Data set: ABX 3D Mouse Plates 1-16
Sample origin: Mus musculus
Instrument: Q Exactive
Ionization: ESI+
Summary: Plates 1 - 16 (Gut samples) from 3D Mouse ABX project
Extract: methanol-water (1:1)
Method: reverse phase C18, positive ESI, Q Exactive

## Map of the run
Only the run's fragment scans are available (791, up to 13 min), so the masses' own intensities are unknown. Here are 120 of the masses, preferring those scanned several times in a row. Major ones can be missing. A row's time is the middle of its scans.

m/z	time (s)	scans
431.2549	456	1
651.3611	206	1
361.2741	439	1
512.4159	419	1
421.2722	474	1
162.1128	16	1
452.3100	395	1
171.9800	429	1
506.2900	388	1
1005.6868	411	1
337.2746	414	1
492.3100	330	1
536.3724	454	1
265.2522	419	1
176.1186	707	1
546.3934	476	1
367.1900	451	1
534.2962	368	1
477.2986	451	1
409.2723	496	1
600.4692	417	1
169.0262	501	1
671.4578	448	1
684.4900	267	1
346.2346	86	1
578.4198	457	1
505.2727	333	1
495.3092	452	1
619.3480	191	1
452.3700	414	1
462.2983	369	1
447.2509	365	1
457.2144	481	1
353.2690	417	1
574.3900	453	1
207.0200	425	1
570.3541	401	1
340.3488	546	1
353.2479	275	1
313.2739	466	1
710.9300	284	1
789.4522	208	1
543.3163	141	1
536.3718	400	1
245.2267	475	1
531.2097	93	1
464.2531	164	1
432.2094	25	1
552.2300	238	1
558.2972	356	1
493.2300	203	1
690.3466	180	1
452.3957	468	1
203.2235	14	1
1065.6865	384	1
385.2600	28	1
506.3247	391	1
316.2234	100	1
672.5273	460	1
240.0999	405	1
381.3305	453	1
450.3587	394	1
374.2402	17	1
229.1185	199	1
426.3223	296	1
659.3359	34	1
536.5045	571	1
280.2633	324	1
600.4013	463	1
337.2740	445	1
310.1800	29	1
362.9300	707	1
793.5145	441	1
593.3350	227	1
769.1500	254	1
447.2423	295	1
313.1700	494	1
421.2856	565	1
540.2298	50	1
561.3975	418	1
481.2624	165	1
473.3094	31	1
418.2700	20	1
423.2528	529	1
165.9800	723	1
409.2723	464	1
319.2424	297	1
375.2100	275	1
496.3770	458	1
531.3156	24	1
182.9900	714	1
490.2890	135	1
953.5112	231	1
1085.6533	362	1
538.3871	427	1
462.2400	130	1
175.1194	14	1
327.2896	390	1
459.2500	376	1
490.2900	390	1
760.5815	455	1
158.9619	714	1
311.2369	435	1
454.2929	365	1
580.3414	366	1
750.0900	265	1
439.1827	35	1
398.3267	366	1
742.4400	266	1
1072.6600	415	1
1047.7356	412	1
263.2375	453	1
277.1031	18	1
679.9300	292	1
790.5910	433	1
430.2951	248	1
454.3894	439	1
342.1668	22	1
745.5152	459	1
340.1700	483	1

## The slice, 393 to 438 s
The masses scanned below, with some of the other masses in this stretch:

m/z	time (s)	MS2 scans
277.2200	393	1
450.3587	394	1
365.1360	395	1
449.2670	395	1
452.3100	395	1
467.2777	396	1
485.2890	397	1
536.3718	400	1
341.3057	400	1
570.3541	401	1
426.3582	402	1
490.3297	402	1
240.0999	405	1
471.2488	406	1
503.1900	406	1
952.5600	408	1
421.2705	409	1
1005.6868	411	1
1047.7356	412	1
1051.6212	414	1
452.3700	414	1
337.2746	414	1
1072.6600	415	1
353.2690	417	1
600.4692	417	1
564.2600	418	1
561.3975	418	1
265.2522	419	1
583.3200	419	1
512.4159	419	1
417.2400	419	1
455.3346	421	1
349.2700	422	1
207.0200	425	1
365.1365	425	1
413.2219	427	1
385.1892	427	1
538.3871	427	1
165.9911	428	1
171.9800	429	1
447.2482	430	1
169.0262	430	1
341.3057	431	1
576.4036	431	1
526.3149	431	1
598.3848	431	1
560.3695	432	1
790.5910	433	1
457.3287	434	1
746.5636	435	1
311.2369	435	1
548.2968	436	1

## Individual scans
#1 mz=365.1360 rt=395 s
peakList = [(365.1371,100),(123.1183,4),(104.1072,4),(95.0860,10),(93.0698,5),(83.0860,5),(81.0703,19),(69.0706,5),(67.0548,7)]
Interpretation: Ion formula probably C20H22NaO5+. This scan alone may not settle the call. (p = 0.72)

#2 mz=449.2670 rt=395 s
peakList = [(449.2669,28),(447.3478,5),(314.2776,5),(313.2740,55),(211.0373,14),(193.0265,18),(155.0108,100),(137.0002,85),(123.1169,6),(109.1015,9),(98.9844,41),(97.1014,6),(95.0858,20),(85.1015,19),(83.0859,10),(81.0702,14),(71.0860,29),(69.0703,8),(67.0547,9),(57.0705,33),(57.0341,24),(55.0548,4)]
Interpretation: C22H42O7P+; most likely C22H41O7P as [M+H]+. No structure assigned. Another ion of the same compound would help confirm this. (p = 0.73)

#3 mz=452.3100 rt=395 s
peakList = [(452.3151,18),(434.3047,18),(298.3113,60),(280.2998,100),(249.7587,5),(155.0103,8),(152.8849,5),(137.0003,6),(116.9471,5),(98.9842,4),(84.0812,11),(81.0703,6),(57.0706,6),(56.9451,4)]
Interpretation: Fragments with one fitting formula: 84.0812 C5H10N+, 81.0703 C6H9+, 57.0706 C4H9+.

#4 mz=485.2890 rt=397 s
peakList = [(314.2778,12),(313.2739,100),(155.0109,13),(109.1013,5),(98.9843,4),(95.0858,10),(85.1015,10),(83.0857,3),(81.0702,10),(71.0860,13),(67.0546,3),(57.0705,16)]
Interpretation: C22H45O9P, [M+H]+: LPG 16:0 or an isomer (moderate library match). The spectrum gives chain length, not branching or attachment site.

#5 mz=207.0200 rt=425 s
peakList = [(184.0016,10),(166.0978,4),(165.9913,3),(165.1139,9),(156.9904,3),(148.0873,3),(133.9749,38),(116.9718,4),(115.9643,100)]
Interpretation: Likely inorganic or metal-containing ion. This scan alone may not settle the call. (p = 0.78)

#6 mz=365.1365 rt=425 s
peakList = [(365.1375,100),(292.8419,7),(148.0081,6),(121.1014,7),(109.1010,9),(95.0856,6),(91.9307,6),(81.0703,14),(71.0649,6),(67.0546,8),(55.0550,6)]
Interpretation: Ion formula probably C20H22NaO5+. (p = 0.59)

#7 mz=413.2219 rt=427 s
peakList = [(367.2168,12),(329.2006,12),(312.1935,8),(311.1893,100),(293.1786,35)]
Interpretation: Formula candidates: C19H33N4O4S+, score 0.44. Precursor loses CH2O2 to 367.2168.

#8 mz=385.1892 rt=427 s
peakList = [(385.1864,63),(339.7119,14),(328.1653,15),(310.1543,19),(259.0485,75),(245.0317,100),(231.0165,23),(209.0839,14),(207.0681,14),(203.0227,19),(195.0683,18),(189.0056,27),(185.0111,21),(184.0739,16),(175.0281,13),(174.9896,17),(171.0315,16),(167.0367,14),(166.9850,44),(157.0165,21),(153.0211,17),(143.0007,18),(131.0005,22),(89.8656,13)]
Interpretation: Likely metal adduct ion. (p = 0.84)

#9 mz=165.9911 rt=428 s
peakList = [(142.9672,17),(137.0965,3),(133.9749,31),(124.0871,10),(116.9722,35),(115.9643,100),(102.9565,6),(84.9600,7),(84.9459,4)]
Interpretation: Likely inorganic or metal-containing ion. (p = 0.80)

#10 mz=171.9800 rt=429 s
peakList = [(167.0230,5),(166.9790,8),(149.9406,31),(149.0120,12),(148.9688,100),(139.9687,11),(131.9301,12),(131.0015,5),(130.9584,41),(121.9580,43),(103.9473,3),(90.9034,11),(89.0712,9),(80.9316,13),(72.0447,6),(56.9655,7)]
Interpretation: Likely inorganic or metal-containing ion. (p = 0.80)

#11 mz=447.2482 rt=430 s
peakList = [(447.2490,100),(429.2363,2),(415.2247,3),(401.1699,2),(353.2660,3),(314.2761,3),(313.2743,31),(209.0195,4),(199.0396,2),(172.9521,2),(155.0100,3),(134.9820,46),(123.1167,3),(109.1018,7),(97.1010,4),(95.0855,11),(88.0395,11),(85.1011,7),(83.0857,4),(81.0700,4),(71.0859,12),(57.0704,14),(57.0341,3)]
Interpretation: [M+Na]+ of C20H41O7P; a weak lead is CCCCCCCCCCCCCCCC(=O)OCC(O)COP(=O)(O)OC or something close to it. (p = 0.50)

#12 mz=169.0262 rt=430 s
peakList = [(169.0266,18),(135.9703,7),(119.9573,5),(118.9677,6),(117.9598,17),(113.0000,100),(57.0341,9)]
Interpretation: C4H10O5P+; most likely C4H9O5P as [M+H]+. No structure assigned. This scan alone may not settle the call. (p = 0.84).
Chance of each structure for C4H9O5P [M+H]+:
methyl oxiran-2-ylmethyl hydrogen phosphate, COP(=O)(O)OCC1CO1: 0.12
COP1(=O)OCC(O)CO1: 0.03
not listed: 0.85

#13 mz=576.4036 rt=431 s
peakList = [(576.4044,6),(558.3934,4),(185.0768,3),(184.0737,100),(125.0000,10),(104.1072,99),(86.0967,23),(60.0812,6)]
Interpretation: lysophosphatidylcholine; LPC 22:2; C30H58NO7P; [M+H]+.

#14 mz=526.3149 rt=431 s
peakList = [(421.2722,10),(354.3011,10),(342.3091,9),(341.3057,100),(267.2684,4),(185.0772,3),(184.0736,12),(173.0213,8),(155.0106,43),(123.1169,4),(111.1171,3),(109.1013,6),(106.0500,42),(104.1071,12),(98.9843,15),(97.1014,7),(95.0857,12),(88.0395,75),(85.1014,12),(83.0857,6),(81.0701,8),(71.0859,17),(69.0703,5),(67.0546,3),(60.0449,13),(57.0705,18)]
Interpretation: A weak lead: LPS 18:0, C24H48NO9P, [M+H]+. (p = 0.69)

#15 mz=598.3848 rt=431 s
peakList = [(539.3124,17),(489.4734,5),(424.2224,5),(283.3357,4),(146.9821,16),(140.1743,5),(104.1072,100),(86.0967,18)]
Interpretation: Comes out with scan 13, and together they fit one molecule, C30H58NO7P, as [M+H]+ there and [M+Na]+ here. Probably PC O-22:2, C30H58NO7P, as [M+Na]+. (p = 0.87)

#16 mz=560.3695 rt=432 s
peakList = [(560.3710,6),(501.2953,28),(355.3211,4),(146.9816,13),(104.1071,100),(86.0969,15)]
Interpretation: Probably LPC 19:0, C27H56NO7P, as [M+Na]+. (p = 0.89)

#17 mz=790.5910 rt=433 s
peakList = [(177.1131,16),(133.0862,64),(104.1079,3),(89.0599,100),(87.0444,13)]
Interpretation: Ion formula probably C39H84NO14+. (p = 0.58).
Chance of each structure for C39H80O14 [M+NH4]+:
CCCCCCCCCCCCCOCCOCCOCCOCCOCCOCCOCCOCCOCCOCCOCCOCCOCCO: 0.47
not listed: 0.53

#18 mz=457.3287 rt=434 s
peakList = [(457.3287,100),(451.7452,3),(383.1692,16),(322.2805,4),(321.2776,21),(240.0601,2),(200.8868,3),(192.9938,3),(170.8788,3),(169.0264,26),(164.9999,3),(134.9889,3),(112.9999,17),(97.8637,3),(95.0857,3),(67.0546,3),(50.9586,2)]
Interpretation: Fragments with one fitting formula: 95.0857 C7H11+, 67.0546 C5H7+.

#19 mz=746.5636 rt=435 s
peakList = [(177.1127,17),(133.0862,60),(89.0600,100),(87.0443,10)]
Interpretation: C37H80NO13+; most likely C37H76O13 as [M+NH4]+. No structure assigned. (p = 0.89).
Chance of each structure for C37H76O13 [M+NH4]+:
CCCCCCCCCCCCCOCCOCCOCCOCCOCCOCCOCCOCCOCCOCCOCCOCCO: 0.46
CC(C)CCCCCCCCCCOCCOCCOCCOCCOCCOCCOCCOCCOCCOCCOCCOCCO: 0.04
not listed: 0.50

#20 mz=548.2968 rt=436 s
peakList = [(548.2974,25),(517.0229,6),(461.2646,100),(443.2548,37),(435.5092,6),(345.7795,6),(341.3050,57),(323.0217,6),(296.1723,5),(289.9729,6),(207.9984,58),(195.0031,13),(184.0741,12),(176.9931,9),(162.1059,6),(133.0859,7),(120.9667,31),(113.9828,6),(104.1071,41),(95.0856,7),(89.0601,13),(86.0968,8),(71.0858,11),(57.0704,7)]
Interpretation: Comes out with scan 14, and the two masses fit one molecule, C24H48NO9P, as [M+H]+ there and [M+Na]+ here. A weak lead: LPS 18:0, C24H48NO9P, [M+Na]+. (p = 0.65)

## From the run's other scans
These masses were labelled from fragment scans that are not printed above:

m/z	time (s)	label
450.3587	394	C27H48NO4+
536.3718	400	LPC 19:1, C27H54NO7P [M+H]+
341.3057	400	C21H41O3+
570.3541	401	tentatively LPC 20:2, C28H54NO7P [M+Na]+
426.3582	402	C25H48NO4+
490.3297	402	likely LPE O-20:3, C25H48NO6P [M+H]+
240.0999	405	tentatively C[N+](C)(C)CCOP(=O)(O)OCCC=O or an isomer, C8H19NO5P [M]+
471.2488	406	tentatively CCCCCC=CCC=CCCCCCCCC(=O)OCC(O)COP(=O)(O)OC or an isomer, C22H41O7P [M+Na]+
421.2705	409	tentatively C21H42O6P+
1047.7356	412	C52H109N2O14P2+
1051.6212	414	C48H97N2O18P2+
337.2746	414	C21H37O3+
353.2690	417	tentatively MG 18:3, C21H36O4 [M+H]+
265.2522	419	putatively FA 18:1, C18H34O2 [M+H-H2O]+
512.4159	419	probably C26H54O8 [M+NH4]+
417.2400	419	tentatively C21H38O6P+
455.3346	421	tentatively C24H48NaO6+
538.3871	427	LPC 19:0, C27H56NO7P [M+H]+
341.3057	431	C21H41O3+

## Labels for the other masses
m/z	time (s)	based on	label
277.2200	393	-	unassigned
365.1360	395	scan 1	tentatively C20H22NaO5+
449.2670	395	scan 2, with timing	probably [M+H-2H2O]+ of the molecule that gives 485.2890 (tentatively LPG 16:0 or an isomer)
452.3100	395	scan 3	unassigned
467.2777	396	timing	probably [M+H-H2O]+ of the molecule that gives 485.2890 (tentatively LPG 16:0 or an isomer)
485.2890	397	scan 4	tentatively LPG 16:0 or an isomer, C22H45O9P [M+H]+
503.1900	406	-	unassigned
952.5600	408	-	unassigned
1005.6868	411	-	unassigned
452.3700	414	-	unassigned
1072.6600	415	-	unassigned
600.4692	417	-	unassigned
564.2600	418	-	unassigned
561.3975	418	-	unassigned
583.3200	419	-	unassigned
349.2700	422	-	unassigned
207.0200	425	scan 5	probably an inorganic or metal-containing ion
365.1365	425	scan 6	tentatively C20H22NaO5+
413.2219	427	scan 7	unassigned
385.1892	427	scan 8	probably a metal adduct ion
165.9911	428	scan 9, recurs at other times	probably an inorganic or metal-containing ion (perhaps background, or a peak's tail)
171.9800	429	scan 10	probably an inorganic or metal-containing ion
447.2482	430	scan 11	tentatively CCCCCCCCCCCCCCCC(=O)OCC(O)COP(=O)(O)OC or an isomer, C20H41O7P [M+Na]+
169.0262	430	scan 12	probably C4H9O5P [M+H]+
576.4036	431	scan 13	LPC 22:2, C30H58NO7P [M+H]+
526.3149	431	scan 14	tentatively LPS 18:0, C24H48NO9P [M+H]+
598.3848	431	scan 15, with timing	probably [M+Na]+ of the molecule that gives 576.4036 (LPC 22:2)
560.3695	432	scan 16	likely LPC 19:0, C27H56NO7P [M+Na]+
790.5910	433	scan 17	tentatively C39H84NO14+
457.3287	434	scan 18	unassigned
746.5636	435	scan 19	probably C37H76O13 [M+NH4]+
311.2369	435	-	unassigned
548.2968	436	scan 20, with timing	probably [M+Na]+ of the molecule that gives 526.3149 (tentatively LPS 18:0)

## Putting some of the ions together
- At 397 s, 3 masses probably come from one molecule, tentatively LPG 16:0 or an isomer (C22H45O9P): 485.2890 [M+H]+, 467.2777 [M+H-H2O]+ and 449.2670 [M+H-2H2O]+.
- At 431 s, 2 masses probably come from one molecule, LPC 22:2 (C30H58NO7P): 576.4036 [M+H]+ and 598.3848 [M+Na]+.
- At 431 s, 2 masses probably come from one molecule, tentatively LPS 18:0 (C24H48NO9P): 526.3149 [M+H]+ and 548.2968 [M+Na]+.